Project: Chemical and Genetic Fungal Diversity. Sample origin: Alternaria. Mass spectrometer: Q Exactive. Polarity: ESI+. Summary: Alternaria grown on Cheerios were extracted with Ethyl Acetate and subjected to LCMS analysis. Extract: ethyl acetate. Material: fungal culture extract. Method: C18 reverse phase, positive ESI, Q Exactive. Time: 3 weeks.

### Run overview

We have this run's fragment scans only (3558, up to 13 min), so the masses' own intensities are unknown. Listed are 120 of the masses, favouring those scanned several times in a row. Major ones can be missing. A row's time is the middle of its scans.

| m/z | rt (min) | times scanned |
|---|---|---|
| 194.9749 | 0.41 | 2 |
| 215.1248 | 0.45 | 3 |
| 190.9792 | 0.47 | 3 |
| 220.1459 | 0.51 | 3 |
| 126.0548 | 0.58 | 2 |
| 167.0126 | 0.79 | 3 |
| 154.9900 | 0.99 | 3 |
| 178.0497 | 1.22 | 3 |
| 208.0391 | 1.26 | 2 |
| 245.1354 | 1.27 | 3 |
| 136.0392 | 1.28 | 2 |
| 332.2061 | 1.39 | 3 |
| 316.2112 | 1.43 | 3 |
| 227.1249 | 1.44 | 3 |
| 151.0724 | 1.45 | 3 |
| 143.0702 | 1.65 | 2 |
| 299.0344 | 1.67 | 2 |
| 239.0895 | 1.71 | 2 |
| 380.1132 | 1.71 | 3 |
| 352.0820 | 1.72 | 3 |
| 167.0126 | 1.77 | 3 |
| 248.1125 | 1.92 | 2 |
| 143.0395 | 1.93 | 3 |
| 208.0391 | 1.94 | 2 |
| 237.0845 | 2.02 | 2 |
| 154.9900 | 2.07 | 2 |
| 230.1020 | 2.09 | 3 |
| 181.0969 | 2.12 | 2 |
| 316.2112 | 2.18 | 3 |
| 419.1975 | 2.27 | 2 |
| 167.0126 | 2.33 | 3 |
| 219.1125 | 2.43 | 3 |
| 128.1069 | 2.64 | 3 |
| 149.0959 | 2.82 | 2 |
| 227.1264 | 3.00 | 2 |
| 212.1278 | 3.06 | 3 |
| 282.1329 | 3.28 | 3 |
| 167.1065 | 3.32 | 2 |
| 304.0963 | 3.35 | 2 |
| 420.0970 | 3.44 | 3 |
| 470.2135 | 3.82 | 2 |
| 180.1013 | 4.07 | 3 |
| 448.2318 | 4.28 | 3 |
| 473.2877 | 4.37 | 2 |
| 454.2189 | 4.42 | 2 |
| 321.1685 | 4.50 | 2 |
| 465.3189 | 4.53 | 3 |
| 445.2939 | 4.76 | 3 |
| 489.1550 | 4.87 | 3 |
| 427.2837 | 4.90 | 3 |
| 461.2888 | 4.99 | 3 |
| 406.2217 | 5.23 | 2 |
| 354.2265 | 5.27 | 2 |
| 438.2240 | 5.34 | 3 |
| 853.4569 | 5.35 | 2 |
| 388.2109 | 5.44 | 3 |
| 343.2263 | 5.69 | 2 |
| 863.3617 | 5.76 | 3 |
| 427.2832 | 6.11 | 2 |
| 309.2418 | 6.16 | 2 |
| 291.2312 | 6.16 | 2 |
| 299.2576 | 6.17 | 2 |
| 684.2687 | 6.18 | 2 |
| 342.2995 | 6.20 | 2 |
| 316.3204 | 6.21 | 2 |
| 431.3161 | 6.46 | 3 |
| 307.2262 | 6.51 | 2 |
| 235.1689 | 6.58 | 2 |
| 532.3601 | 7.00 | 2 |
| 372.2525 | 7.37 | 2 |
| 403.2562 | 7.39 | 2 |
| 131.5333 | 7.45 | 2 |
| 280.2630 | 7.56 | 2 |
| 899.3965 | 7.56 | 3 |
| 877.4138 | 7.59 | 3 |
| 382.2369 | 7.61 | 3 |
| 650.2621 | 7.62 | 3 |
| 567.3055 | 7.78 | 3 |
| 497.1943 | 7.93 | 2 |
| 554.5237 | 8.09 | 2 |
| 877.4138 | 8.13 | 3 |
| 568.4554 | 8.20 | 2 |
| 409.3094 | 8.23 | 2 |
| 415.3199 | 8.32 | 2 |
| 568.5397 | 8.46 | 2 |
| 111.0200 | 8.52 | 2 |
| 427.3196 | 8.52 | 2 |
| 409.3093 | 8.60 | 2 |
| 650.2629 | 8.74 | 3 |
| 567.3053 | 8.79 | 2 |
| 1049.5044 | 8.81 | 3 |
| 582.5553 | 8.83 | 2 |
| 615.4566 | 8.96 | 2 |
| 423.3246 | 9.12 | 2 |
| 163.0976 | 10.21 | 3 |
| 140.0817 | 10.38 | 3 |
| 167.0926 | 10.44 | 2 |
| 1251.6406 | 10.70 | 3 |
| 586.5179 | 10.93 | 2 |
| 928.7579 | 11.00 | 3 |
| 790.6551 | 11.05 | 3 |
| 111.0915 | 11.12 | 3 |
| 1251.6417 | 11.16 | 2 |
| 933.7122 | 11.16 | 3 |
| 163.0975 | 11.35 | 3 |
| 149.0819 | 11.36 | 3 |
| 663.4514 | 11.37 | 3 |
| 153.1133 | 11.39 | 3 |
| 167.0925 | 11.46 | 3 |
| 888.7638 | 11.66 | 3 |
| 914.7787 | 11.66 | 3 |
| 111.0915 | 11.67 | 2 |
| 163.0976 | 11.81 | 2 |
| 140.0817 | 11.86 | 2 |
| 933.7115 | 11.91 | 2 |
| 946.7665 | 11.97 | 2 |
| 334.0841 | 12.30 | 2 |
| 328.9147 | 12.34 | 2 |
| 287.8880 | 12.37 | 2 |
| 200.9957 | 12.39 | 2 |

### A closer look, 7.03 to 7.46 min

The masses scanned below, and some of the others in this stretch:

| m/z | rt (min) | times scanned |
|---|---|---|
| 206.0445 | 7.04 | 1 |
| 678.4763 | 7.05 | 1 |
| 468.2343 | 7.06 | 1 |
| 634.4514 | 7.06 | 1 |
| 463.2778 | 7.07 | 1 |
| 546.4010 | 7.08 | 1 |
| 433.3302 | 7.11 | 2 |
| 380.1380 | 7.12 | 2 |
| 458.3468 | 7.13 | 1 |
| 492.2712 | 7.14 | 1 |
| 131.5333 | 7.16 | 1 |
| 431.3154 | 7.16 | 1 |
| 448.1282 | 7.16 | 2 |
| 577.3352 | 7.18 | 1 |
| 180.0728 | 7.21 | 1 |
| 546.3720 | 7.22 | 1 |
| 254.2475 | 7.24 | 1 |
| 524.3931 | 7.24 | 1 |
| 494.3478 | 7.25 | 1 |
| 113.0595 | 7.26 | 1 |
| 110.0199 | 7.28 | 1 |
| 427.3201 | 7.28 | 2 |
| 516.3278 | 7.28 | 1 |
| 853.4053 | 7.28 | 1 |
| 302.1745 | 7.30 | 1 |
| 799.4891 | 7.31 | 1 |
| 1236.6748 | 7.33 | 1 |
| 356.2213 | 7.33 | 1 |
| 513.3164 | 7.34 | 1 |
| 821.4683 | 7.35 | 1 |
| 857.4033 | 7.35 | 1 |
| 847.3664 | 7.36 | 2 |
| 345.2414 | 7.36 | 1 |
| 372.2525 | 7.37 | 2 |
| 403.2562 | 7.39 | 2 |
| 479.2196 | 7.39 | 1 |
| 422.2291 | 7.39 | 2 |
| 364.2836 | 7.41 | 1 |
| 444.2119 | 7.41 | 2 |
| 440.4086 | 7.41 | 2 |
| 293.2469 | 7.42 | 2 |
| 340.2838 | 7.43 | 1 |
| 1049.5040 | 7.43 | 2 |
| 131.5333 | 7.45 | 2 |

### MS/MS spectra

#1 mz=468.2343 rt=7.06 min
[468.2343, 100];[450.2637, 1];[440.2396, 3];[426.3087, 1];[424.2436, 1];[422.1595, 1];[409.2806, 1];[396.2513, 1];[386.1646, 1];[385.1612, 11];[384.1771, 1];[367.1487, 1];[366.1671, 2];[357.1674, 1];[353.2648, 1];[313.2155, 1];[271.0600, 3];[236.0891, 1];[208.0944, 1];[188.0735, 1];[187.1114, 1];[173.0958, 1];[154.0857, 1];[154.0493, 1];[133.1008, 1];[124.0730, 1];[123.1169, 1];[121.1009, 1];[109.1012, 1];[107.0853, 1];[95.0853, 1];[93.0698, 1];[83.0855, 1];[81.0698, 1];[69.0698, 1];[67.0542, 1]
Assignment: Fragment formulas: 440.2396 C24H35NNaO5+, 385.1612 C20H26NaO6+, 366.1671 C20H25NNaO4+, 271.0600 C15H11O5+. Best ion formula, uncertain: C25H35NNaO6+.

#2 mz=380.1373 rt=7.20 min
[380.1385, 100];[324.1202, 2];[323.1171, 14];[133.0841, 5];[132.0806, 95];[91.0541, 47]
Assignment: Assigned product ions: 323.1171 C22H15N2O+, 132.0806 C9H10N+, 91.0541 C7H7+. Likely Benzomalvin B, CN1C(=O)c2ccccc2-n2c(nc3ccccc3c2=O)C1=Cc1ccccc1 (C24H17N3O2, [M+H]+).
Ranked candidates for C24H17N3O2 [M+H]+:
73% Benzomalvin B, CN1C(=O)c2ccccc2-n2c(nc3ccccc3c2=O)C1=Cc1ccccc1
27% not listed

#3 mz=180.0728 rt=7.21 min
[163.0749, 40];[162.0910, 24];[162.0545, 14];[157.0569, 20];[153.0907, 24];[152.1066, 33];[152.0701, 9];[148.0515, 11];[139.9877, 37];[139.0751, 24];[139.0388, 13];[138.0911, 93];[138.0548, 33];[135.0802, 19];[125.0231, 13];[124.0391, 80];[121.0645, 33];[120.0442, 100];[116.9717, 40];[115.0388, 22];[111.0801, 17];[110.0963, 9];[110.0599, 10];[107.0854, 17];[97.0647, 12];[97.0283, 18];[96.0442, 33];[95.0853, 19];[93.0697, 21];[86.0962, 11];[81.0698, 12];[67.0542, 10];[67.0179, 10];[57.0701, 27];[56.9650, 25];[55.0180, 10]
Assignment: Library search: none. No formula scored well. Small ions: 107.0854 C8H11+, 97.0283 C5H5O2+, 96.0442 C5H6NO+, 67.0179 C4H3O+, 57.0701 C4H9+.

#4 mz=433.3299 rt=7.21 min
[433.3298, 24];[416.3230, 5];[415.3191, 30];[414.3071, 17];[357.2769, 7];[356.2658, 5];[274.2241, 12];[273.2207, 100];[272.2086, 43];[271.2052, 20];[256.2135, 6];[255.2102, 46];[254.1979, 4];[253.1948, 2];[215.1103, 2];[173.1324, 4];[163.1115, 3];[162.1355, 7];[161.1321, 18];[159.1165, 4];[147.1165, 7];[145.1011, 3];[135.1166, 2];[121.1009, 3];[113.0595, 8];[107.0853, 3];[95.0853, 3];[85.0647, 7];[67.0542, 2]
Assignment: Fragment formulas: 415.3191 C27H43O3+, 273.2207 C19H29O+, 271.2052 C19H27O+, 255.2102 C19H27+. Tentatively Barbourgenin, CC1C2C(CC3C4CCC5CC(O)CCC5(C)C4CCC32C)OC12CCC(CO)CO2 or a related isomer (C27H44O4, [M+H]+).

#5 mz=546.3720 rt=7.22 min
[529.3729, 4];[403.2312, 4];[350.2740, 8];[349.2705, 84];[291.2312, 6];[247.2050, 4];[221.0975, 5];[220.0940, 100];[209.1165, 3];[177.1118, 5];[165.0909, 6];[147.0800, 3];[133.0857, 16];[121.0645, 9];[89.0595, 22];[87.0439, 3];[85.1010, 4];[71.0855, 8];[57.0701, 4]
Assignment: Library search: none. No formula scored well. Small ions: 165.0909 C10H13O2+, 133.0857 C6H13O3+, 121.0645 C8H9O+, 89.0595 C4H9O2+, 71.0855 C5H11+.

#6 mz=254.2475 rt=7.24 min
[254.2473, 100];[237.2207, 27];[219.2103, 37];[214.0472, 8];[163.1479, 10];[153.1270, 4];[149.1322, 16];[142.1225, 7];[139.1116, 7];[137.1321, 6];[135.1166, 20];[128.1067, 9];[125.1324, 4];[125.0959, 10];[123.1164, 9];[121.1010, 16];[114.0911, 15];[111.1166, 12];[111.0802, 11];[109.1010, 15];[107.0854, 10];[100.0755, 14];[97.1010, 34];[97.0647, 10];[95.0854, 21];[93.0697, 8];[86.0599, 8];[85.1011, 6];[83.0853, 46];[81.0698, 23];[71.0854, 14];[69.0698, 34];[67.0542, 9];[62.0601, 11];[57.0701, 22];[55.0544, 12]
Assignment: Fragments: 219.2103 C16H27+, 97.1010 C7H13+, 83.0853 C6H11+, 69.0698 C5H9+. C16H32NO+; most likely C16H31NO as [M+H]+. No structure assigned.

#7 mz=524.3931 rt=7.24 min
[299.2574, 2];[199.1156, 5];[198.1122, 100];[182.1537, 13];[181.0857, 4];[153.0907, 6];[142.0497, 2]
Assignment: Best ion formula, uncertain: C30H54NO6+. This scan alone may not settle the call.

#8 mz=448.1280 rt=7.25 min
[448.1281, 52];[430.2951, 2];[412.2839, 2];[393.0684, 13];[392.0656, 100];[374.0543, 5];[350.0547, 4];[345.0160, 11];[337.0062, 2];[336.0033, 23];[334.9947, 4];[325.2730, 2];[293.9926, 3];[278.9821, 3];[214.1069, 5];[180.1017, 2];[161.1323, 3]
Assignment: Likely metal adduct ion.

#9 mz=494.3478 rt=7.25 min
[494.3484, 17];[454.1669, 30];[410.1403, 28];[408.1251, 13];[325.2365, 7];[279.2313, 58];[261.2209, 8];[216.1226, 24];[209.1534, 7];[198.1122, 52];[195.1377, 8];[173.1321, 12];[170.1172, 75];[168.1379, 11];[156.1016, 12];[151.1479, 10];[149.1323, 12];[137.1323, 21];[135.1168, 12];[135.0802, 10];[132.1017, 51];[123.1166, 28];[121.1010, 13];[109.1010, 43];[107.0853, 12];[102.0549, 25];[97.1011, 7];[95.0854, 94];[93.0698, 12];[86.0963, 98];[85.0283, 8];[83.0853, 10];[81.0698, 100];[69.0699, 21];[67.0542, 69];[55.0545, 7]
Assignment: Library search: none. Candidate ion formulas, none certain: C28H48NO6+ 0.28. Small ions: 170.1172 C9H16NO2+, 95.0854 C7H11+, 86.0963 C5H12N+, 81.0698 C6H9+, 67.0542 C5H7+.

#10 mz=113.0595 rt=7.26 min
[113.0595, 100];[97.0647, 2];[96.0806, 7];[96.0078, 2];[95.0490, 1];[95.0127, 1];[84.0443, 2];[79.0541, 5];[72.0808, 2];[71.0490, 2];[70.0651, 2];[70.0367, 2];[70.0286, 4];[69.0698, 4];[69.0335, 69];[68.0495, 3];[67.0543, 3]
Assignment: Assigned ions: 69.0698 C5H9+, 69.0335 C4H5O+. [M+H-H2O]+ of C6H10O3; best candidate, uncertain: (Hydroxyethyl)methacrylate, C=C(C)C(=O)OCCO.
Ranked candidates for C6H10O3 [M+H-H2O]+:
67% (Hydroxyethyl)methacrylate, C=C(C)C(=O)OCCO
33% not listed

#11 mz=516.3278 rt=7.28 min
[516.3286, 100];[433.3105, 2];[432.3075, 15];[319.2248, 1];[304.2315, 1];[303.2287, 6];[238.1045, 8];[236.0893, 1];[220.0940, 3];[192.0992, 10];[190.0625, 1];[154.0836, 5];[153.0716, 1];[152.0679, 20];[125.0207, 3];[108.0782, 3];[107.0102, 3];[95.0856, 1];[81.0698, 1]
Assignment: Assigned ions: 432.3075 C24H43NNaO4+, 152.0679 C6H11NNaO2+. Best ion formula, uncertain: C28H47NNaO6+.

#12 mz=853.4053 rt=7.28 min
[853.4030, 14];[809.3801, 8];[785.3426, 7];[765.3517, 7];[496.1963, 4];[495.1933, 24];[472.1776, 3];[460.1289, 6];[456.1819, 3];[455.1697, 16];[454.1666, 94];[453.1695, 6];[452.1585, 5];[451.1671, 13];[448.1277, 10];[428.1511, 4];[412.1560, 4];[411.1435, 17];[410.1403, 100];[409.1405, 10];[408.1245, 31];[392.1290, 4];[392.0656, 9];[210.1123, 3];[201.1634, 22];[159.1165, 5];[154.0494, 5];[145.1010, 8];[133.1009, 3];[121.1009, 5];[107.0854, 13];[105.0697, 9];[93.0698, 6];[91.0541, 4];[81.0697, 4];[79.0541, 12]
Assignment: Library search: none. No formula scored well. Small ions: 145.1010 C11H13+, 107.0854 C8H11+, 105.0697 C8H9+, 93.0698 C7H9+, 79.0541 C6H7+.

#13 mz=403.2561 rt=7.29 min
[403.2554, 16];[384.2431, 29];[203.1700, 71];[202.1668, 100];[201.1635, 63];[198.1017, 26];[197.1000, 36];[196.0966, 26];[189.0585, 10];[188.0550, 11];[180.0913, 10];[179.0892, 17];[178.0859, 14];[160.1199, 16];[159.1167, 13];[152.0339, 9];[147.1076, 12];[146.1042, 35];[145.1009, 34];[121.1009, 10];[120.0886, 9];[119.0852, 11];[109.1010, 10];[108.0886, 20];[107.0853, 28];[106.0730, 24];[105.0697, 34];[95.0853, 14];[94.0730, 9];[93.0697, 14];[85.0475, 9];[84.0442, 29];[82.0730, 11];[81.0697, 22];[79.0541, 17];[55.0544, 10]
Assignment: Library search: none. No formula scored well. Small ions: 145.1009 C11H13+, 107.0853 C8H11+, 105.0697 C8H9+, 84.0442 C4H6NO+, 81.0697 C6H9+.

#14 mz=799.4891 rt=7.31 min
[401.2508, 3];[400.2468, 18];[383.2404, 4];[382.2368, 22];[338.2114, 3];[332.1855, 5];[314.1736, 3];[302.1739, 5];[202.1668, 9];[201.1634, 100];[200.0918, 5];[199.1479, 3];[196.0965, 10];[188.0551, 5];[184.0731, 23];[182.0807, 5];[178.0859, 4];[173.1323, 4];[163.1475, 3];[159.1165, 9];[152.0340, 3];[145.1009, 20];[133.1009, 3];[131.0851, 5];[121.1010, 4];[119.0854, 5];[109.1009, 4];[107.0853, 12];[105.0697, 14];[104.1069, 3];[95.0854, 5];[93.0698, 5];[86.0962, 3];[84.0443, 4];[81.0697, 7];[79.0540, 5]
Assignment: Assigned product ions: 382.2368 C24H32NO3+, 201.1634 C15H21+. Best ion formula, uncertain: C48H67N2O8+.

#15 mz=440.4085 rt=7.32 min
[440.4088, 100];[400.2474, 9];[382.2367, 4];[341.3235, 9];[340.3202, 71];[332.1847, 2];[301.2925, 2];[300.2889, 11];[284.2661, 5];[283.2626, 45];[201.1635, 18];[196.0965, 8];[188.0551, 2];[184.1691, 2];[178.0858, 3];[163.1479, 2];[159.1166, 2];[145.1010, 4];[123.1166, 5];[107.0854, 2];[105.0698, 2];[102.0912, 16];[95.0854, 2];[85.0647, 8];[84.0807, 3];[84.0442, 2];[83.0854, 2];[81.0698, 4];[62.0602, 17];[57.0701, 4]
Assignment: Fragment formulas: 340.3202 C21H42NO2+, 283.2626 C18H35O2+. Best ion formula, uncertain: C27H54NO3+.
Ranked candidates for C27H53NO3 [M+H]+:
14% CCCCCCCCCCCCCCCC(=O)OCCN1C(C)(C)CC(O)CC1(C)C (in silico)
86% not listed

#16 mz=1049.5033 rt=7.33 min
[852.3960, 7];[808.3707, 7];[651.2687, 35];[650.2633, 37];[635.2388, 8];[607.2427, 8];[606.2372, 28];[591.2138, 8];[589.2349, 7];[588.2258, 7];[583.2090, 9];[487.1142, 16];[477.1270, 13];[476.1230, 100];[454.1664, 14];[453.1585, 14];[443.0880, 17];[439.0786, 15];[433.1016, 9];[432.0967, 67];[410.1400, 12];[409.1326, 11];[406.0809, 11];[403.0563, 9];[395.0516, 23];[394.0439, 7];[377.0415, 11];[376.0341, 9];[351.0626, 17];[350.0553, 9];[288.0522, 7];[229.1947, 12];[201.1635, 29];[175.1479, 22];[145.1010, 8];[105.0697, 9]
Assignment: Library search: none. No formula scored well. Small ions: 145.1010 C11H13+, 105.0697 C8H9+.

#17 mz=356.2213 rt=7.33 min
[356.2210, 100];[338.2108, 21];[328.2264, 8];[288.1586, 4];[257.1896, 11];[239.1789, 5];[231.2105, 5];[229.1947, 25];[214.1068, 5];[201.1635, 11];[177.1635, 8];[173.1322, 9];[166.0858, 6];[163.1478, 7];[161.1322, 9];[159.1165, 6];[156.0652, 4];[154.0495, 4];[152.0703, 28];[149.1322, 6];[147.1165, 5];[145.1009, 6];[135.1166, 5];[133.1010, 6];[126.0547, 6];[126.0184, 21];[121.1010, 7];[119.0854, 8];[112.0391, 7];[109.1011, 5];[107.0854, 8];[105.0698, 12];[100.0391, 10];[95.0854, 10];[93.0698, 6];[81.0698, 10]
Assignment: Assigned ions: 229.1947 C17H25+, 152.0703 C8H10NO2+, 126.0184 C5H4NO3+. Best ion formula, uncertain: C22H30NO3+.

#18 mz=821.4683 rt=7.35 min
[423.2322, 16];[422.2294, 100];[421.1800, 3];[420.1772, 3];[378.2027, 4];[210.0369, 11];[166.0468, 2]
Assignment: Likely Altersetin, CC=CC=CC1C=CC2CC(C)CCC2C1(C)C(O)=C1C(=O)NC(C(C)O)C1=O (C24H33NO4, [2M+Na]+). This ion alone may not settle the call.

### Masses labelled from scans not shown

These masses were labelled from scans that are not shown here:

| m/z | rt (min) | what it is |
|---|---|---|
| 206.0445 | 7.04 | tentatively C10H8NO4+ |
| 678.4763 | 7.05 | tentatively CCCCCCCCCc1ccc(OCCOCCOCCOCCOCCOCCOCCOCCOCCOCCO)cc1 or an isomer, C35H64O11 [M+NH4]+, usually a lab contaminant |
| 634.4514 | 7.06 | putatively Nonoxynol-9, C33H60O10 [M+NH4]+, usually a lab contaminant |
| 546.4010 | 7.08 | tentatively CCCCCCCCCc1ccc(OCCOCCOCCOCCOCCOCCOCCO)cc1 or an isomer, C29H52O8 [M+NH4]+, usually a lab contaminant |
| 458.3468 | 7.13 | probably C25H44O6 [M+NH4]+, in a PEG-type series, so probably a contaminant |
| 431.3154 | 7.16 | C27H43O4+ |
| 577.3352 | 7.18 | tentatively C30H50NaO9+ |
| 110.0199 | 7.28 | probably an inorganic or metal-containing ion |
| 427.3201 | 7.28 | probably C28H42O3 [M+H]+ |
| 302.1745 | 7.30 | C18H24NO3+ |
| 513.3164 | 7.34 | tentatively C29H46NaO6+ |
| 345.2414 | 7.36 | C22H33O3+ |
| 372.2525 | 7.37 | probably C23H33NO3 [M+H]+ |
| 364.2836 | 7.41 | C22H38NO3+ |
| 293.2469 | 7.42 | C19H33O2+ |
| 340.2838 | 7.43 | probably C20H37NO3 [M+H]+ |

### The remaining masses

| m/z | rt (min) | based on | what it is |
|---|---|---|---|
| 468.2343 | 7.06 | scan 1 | tentatively C25H35NNaO6+ |
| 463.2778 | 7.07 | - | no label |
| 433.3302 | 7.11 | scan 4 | tentatively Barbourgenin or an isomer, C27H44O4 [M+H]+ |
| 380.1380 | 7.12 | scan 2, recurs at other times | likely Benzomalvin B, C24H17N3O2 [M+H]+ (perhaps background, or a peak's tail) |
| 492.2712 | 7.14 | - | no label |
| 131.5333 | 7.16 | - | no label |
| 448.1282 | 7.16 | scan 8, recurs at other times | probably a metal adduct ion (perhaps background, or a peak's tail) |
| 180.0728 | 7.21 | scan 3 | no label |
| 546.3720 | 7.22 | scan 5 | no label |
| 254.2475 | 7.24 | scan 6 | probably C16H31NO [M+H]+ |
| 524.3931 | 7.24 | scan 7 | tentatively C30H54NO6+ |
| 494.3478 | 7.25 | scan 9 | no label |
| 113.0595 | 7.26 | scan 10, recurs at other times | tentatively (Hydroxyethyl)methacrylate, C6H10O3 [M+H-H2O]+, usually a lab contaminant (perhaps background, or a peak's tail) |
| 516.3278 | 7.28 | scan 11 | tentatively C28H47NNaO6+ |
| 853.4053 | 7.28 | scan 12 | no label |
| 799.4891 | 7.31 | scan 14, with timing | probably [2M+H]+ of the molecule that gives 821.4683 (likely Altersetin) |
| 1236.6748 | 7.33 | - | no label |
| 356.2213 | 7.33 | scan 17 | tentatively C22H30NO3+ |
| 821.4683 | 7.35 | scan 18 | likely Altersetin, C24H33NO4 [2M+Na]+ |
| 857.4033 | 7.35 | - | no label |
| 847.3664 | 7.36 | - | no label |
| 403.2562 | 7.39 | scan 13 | no label |
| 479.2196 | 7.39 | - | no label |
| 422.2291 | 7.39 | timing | probably [M+Na]+ of the molecule that gives 821.4683 (likely Altersetin) |
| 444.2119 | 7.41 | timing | probably [M+2Na-H]+ of the molecule that gives 821.4683 (likely Altersetin) |
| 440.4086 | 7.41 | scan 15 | tentatively C27H54NO3+ |
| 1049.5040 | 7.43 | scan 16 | no label |
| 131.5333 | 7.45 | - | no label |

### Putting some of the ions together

- At 7.35 min, 4 masses probably come from one molecule, likely Altersetin (C24H33NO4): 821.4683 [2M+Na]+, 422.2291 [M+Na]+, 444.2119 [M+2Na-H]+ and 799.4891 [2M+H]+.